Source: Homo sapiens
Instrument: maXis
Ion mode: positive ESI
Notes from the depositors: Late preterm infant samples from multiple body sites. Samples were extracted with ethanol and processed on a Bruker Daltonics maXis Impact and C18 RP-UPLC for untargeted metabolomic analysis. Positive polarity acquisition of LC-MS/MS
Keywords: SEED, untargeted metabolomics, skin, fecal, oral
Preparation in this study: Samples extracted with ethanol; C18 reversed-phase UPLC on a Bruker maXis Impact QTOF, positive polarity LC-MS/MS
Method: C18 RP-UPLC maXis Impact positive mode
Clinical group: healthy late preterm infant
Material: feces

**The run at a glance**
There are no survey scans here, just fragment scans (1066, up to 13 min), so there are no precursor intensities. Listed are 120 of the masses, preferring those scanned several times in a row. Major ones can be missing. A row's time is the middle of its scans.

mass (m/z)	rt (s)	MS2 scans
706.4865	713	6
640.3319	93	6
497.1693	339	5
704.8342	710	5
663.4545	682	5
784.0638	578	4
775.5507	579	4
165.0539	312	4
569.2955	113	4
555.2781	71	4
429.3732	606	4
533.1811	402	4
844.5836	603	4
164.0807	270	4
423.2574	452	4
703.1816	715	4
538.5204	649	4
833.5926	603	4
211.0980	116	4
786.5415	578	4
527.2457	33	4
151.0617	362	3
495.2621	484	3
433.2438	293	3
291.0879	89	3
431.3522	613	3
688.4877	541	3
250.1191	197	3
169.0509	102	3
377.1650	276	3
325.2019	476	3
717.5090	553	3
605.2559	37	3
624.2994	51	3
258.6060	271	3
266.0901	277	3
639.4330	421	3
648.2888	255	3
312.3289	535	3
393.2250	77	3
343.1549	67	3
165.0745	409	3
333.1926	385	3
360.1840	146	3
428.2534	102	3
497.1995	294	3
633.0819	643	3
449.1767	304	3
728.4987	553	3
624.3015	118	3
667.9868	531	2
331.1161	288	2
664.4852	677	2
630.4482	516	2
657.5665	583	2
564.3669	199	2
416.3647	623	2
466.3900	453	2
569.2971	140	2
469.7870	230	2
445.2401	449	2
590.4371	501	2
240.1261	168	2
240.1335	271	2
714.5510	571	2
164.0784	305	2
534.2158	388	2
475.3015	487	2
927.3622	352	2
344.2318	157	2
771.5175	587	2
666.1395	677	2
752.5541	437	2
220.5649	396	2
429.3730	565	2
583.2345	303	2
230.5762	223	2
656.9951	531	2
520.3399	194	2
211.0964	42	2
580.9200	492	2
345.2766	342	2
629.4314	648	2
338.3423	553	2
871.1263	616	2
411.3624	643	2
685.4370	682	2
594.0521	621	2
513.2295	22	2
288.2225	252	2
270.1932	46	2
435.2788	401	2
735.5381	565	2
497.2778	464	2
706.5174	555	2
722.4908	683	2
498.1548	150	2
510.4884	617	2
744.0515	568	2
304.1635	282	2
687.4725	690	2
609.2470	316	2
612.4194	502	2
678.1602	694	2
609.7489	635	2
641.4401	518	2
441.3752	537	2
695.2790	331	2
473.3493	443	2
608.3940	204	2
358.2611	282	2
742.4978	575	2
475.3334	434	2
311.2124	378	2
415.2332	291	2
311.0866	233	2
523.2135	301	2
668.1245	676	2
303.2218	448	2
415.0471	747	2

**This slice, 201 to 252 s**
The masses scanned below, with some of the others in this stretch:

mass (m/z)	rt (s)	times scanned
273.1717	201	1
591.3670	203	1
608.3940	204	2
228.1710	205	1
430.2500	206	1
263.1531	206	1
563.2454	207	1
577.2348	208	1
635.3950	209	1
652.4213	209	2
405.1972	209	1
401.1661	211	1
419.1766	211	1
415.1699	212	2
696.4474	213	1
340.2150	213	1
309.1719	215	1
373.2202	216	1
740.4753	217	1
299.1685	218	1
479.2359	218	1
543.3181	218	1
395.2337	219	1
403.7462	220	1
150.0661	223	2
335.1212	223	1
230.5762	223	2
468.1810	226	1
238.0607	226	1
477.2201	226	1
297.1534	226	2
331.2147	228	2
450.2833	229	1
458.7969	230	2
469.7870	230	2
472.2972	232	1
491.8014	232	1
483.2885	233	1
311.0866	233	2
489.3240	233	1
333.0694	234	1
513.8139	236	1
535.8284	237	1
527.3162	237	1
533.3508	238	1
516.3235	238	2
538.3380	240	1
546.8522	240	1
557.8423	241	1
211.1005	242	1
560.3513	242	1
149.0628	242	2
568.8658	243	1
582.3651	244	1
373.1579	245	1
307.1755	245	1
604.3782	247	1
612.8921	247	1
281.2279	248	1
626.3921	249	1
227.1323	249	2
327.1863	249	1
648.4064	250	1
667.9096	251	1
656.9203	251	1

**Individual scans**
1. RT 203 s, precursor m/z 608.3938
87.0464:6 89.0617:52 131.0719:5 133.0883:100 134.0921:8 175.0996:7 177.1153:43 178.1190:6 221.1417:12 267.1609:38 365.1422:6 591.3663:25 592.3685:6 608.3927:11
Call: Tentative composition C26H58NO14+. (p = 0.90). Likely class: Organooxygen compounds. A better scan would help confirm this.
Peak formulas, by exact mass:
- m/z 87.0464 C4H7O2+
- m/z 89.0617 C4H9O2+
- m/z 131.0719 C6H11O3+
- m/z 133.0883 C6H13O3+
- m/z 267.1609 C15H23O4+
- m/z 591.3663 C26H55O14+ (loss of NH3)
- m/z 608.3927 C26H58NO14+ (precursor)

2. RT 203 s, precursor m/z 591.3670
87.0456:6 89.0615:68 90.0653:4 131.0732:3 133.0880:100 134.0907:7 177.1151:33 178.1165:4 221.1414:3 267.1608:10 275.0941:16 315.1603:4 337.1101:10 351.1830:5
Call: [M+H]+ of C26H54O14, probably HO-PEG13-OH, OCCOCCOCCOCCOCCOCCOCCOCCOCCOCCOCCOCCOCCO. A better scan would help confirm this. (p = 0.79).
Peak formulas, by exact mass:
- m/z 87.0456 C4H7O2+
- m/z 89.0615 C4H9O2+ from *CCOCCO
- m/z 133.0880 C6H13O3+ from *CCOCCOCCO
- m/z 267.1608 C15H23O4+
- m/z 275.0941 C15H15O5+
Structure candidates for C26H54O14 [M+H]+, most likely first:
- HO-PEG13-OH, OCCOCCOCCOCCOCCOCCOCCOCCOCCOCCOCCOCCOCCO (0.79)
- not listed (0.21)

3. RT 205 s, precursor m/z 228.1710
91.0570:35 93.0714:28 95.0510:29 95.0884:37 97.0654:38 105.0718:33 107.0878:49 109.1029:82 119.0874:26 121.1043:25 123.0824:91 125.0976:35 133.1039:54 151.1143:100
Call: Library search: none. Tentative formulas, best first: C11H22N3O2+ 0.24. Small ions: 151.1143 C10H15O+, 109.1029 C8H13+, 107.0878 C8H11+, 93.0714 C7H9+.

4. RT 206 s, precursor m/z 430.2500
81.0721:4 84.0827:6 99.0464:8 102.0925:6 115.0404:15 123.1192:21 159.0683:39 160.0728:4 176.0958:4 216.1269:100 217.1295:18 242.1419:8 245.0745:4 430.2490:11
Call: The ion is C21H36NO8+.

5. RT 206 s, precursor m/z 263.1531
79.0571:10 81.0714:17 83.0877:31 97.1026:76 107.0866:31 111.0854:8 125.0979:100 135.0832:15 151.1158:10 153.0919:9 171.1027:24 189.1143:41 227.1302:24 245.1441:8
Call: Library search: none. No formula scored well. Losses from the precursor: C6H12O6 to 83.0877. Small ions: 107.0866 C8H11+, 97.1026 C7H13+, 83.0877 C6H11+, 81.0714 C6H9+.

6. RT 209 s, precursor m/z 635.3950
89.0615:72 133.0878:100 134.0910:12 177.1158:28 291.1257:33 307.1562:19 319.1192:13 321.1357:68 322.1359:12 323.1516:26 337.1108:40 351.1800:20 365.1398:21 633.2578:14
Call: [M+H]+ of C28H58O15, probably HO-PEG14-OH, OCCOCCOCCOCCOCCOCCOCCOCCOCCOCCOCCOCCOCCOCCO. (p = 0.77).
Peak formulas, by exact mass:
- m/z 89.0615 C4H9O2+ from *CCOCCO
- m/z 133.0878 C6H13O3+ from *CCOCCOCCO
- m/z 291.1257 C16H19O5+
- m/z 307.1562 C17H23O5+
- m/z 319.1192 C17H19O6+
- m/z 321.1357 C17H21O6+
- m/z 323.1516 C17H23O6+
Structure candidates for C28H58O15 [M+H]+, most likely first:
- HO-PEG14-OH, OCCOCCOCCOCCOCCOCCOCCOCCOCCOCCOCCOCCOCCOCCO (0.77)
- not listed (0.23)

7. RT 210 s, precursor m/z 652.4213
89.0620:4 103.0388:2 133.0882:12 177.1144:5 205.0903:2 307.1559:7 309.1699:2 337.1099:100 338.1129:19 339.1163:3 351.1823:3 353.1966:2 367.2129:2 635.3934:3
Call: Elutes with scan 6, and the two masses fit one molecule, C28H58O15, as [M+H]+ there and [M+NH4]+ here. From this scan alone: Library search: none. Tentative formulas, best first: C39H58NO7+ 0.24.

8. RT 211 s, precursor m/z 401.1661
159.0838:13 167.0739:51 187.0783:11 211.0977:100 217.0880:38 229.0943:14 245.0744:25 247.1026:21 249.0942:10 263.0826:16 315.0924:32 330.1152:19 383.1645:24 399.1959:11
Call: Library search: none. Tentative formulas, best first: C20H25N4O3S+ 0.12.

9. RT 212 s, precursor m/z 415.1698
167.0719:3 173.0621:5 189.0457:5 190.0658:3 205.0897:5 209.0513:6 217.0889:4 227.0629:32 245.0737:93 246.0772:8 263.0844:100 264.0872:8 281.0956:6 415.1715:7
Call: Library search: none. Tentative formulas, best first: C22H27N2O4S+ 0.36.

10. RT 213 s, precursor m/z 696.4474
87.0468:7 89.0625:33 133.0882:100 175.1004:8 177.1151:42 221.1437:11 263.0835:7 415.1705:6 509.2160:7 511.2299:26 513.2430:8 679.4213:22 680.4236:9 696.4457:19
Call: Tentative composition C30H66NO16+. (p = 0.82).
Peak formulas, by exact mass:
- m/z 133.0882 C6H13O3+
- m/z 511.2299 C18H39O16+ (loss of C12H27N)
- m/z 679.4213 C30H63O16+ (loss of NH3)
- m/z 696.4457 C30H66NO16+ (precursor)

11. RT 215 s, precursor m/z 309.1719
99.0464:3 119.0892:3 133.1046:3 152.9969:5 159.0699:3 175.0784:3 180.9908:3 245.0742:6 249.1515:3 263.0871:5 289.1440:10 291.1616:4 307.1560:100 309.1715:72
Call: Tentative composition C15H26NaO5+. Some main peaks are unassigned, so the spectrum may be mixed.

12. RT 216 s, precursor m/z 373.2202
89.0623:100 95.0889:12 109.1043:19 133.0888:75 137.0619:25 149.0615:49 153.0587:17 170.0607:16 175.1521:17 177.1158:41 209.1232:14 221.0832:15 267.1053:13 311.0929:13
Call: Tentative composition C19H33O7+. A better scan would help confirm this. Some main peaks are unassigned, so the spectrum may be mixed.

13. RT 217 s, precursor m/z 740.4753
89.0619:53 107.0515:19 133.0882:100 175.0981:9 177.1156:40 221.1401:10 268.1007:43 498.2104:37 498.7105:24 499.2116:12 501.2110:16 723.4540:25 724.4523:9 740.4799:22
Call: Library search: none. No formula scored well. Losses from the precursor: NH3 to 723.4540. Small ions: 89.0619 C4H9O2+. Commonly read as 89.0619 (polyethylene glycol unit), though other structures fit.

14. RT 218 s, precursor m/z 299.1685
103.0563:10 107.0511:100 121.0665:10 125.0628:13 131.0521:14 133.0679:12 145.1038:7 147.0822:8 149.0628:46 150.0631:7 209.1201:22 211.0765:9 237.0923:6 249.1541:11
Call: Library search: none. Tentative formulas, best first: C16H27O3S+ 0.30.

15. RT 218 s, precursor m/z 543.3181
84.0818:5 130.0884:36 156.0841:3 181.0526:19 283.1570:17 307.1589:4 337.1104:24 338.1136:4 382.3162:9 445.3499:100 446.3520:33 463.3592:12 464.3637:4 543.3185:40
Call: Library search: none. No formula scored well. Small ions: 130.0884 C6H12NO2+, 84.0818 C5H10N+.

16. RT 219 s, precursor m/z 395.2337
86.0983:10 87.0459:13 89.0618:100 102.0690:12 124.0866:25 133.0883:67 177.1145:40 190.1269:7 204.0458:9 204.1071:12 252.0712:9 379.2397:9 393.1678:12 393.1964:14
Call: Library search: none. No formula scored well. Small ions: 89.0618 C4H9O2+, 87.0459 C4H7O2+, 86.0983 C5H12N+. Commonly read as 89.0618 (polyethylene glycol unit), though other structures fit.

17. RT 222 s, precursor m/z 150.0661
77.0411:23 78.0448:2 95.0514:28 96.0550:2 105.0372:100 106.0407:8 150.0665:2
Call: Likely formula C7H7N3O ([M+H]+, ion C7H8N3O+). Some main peaks are unassigned, so the spectrum may be mixed.

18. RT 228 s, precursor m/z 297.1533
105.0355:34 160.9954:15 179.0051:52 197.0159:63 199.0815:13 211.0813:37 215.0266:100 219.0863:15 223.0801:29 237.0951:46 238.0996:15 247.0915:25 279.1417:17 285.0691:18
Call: Likely metal adduct ion. A better scan would help confirm this. (p = 0.75)

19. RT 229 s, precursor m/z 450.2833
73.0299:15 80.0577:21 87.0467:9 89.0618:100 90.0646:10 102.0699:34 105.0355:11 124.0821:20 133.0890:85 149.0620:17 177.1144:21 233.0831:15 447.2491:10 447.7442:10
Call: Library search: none. No formula scored well. Small ions: 89.0618 C4H9O2+, 73.0299 C3H5O2+. Commonly read as 89.0618 (polyethylene glycol unit), though other structures fit.

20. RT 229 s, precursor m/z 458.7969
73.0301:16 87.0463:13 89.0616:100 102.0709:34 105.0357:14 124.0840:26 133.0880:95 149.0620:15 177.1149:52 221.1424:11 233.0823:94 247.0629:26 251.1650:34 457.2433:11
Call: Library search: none. No formula scored well. Small ions: 89.0616 C4H9O2+, 87.0463 C4H7O2+, 73.0301 C3H5O2+. Commonly read as 89.0616 (polyethylene glycol unit), though other structures fit.

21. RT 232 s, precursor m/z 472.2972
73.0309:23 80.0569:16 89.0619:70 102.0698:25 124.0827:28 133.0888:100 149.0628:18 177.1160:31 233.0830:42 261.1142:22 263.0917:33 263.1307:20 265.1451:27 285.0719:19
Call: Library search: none. No formula scored well. Small ions: 89.0619 C4H9O2+. Commonly read as 89.0619 (polyethylene glycol unit), though other structures fit.

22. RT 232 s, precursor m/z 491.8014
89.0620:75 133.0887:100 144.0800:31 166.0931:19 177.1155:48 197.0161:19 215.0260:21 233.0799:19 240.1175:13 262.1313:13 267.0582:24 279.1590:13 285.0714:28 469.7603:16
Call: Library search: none. No formula scored well. Small ions: 89.0620 C4H9O2+. Commonly read as 89.0620 (polyethylene glycol unit), though other structures fit.

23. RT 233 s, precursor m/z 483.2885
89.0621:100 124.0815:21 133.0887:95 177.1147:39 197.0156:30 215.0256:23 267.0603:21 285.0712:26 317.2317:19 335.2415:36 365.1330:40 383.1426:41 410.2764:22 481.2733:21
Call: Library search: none. No formula scored well.

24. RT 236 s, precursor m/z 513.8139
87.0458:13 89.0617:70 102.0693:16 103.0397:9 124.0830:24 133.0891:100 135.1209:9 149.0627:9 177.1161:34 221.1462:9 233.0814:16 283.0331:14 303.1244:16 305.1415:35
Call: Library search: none. No formula scored well. Small ions: 89.0617 C4H9O2+, 87.0458 C4H7O2+. Commonly read as 89.0617 (polyethylene glycol unit), though other structures fit.

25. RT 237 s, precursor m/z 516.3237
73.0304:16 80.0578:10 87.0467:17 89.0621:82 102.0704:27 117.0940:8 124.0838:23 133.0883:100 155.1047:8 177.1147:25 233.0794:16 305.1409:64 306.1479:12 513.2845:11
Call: Tentative composition C26H46NO9+. A better scan would help confirm this. Some main peaks are unassigned, so the spectrum may be mixed.

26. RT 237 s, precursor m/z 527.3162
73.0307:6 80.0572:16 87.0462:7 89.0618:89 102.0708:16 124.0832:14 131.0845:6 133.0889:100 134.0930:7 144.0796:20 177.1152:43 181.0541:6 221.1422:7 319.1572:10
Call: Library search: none. No formula scored well. Small ions: 89.0618 C4H9O2+, 87.0462 C4H7O2+. Commonly read as 89.0618 (polyethylene glycol unit), though other structures fit.

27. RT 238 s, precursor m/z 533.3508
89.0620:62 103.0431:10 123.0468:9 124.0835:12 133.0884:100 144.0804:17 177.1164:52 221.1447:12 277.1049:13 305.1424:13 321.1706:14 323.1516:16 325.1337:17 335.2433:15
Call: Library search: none. No formula scored well. Small ions: 89.0620 C4H9O2+. Commonly read as 89.0620 (polyethylene glycol unit), though other structures fit.

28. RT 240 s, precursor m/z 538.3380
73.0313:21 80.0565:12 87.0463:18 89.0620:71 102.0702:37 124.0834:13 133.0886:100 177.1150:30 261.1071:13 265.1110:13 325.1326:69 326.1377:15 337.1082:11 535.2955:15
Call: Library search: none. No formula scored well. Small ions: 89.0620 C4H9O2+, 87.0463 C4H7O2+. Commonly read as 89.0620 (polyethylene glycol unit), though other structures fit.

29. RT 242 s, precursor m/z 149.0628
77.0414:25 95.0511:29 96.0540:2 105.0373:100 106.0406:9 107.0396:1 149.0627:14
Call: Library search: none. Tentative formulas, best first: C6H13O2S+ 0.68. If C6H13O2S+: peaks explained: 105.0373 C4H9OS+, 95.0511 C6H7O+, 77.0414 C3H9S+.

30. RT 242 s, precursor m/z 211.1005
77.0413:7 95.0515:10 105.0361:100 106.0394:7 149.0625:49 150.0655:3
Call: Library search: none. Tentative formulas, best first: C8H19O4S+ 0.19.

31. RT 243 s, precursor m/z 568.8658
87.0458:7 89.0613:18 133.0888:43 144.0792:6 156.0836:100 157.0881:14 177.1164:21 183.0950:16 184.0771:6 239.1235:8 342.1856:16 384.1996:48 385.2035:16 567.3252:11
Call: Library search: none. No formula scored well. Small ions: 89.0613 C4H9O2+, 87.0458 C4H7O2+. Commonly read as 89.0613 (polyethylene glycol unit), though other structures fit.

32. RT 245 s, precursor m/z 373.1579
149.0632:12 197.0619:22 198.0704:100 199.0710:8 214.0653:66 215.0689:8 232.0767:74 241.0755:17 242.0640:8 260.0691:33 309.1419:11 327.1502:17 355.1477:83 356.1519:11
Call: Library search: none. Tentative formulas, best first: C20H22FN2O4+ 0.59. If right, neutral C20H21FN2O4, [M+H]+. If C20H22FN2O4+: peaks explained: 355.1477 C20H20FN2O3+, 327.1502 C19H20FN2O2+, 309.1419 C19H18FN2O+, 260.0691 C17H10NO2+, 232.0767 C13H11FNO2+, 198.0704 C13H9FN+, 149.0632 C6H10FO3+. Losses from the precursor: H2O to 355.1477, CH2O2 + H2O to 309.1419.

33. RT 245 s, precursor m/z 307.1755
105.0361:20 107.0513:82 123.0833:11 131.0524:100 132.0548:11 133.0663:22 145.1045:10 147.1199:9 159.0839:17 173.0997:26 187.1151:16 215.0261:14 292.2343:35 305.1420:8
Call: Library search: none. No formula scored well.

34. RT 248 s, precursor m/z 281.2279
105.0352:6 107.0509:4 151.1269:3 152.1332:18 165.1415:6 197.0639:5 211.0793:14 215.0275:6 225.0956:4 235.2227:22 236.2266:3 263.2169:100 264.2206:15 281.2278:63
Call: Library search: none. No formula scored well. Losses from the precursor: H2O to 263.2169, CH2O2 to 235.2227.

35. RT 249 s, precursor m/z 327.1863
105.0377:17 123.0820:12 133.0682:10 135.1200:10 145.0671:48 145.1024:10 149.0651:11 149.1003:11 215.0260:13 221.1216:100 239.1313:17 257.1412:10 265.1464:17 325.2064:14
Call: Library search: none. No formula scored well.

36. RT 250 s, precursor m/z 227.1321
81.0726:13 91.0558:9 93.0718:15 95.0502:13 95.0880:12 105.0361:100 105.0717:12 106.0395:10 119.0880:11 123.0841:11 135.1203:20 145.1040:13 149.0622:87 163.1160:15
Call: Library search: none. No formula scored well. Losses from the precursor: CH2O2 + H2O to 163.1160, C6H10O4 to 81.0726. Small ions: 93.0718 C7H9+.

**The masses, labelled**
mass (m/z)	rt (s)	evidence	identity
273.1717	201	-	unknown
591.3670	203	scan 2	likely HO-PEG13-OH, C26H54O14 [M+H]+, usually a lab contaminant
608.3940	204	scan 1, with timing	probably [M+NH4]+ of the molecule that gives 591.3670 (likely HO-PEG13-OH), usually a lab contaminant
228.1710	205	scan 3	unknown
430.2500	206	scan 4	probably C21H36NO8+
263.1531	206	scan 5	unknown
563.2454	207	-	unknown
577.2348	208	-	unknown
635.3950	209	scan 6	likely HO-PEG14-OH, C28H58O15 [M+H]+, usually a lab contaminant
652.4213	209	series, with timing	probably [M+NH4]+ of the molecule that gives 635.3950 (likely HO-PEG14-OH), usually a lab contaminant
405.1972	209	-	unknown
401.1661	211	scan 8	unknown
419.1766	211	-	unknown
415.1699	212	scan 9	unknown
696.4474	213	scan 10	tentatively C30H66NO16+, in a PEG-type series, so probably a contaminant
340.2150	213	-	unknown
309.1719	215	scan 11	tentatively C15H26NaO5+ (the spectrum may be mixed)
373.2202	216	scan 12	tentatively C19H33O7+ (the spectrum may be mixed)
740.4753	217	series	probably an ethoxylated polymer, in a series with steps of C2H4O
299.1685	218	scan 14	unknown
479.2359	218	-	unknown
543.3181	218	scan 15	unknown
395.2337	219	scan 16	unknown
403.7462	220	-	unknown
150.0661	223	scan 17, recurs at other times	probably C7H7N3O [M+H]+ (the spectrum may be mixed) (perhaps background, or a peak's tail)
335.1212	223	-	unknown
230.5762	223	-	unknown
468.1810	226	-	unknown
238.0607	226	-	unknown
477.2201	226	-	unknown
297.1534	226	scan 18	probably a metal adduct ion
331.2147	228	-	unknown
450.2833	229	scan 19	unknown
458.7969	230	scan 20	unknown
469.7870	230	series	probably an ethoxylated polymer, in a series with steps of C2H4O
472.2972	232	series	probably an ethoxylated polymer, in a series with steps of C2H4O
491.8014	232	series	probably an ethoxylated polymer, in a series with steps of C2H4O
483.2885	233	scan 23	unknown
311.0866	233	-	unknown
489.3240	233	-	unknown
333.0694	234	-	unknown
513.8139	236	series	probably an ethoxylated polymer, in a series with steps of C2H4O
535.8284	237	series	probably an ethoxylated polymer, in a series with steps of C2H4O
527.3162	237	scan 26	unknown
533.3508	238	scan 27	unknown
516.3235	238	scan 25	tentatively C26H46NO9+ (the spectrum may be mixed), in a PEG-type series, so probably a contaminant
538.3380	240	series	probably an ethoxylated polymer, in a series with steps of C2H4O
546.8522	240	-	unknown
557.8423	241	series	probably an ethoxylated polymer, in a series with steps of C2H4O
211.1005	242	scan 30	unknown
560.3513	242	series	probably an ethoxylated polymer, in a series with steps of C2H4O
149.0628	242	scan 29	unknown
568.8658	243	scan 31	unknown
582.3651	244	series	probably an ethoxylated polymer, in a series with steps of C2H4O
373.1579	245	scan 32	unknown
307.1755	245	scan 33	unknown
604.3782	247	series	probably an ethoxylated polymer, in a series with steps of C2H4O
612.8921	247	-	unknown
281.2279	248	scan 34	unknown
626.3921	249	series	probably an ethoxylated polymer, in a series with steps of C2H4O
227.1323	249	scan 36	unknown
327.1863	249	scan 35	unknown
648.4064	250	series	probably an ethoxylated polymer, in a series with steps of C2H4O
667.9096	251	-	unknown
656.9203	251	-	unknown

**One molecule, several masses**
- At 203 s, 2 masses probably come from one molecule, likely HO-PEG13-OH (C26H54O14), usually a lab contaminant: 591.3670 [M+H]+ and 608.3940 [M+NH4]+.
- At 209 s, 2 masses probably come from one molecule, likely HO-PEG14-OH (C28H58O15), usually a lab contaminant: 635.3950 [M+H]+ and 652.4213 [M+NH4]+.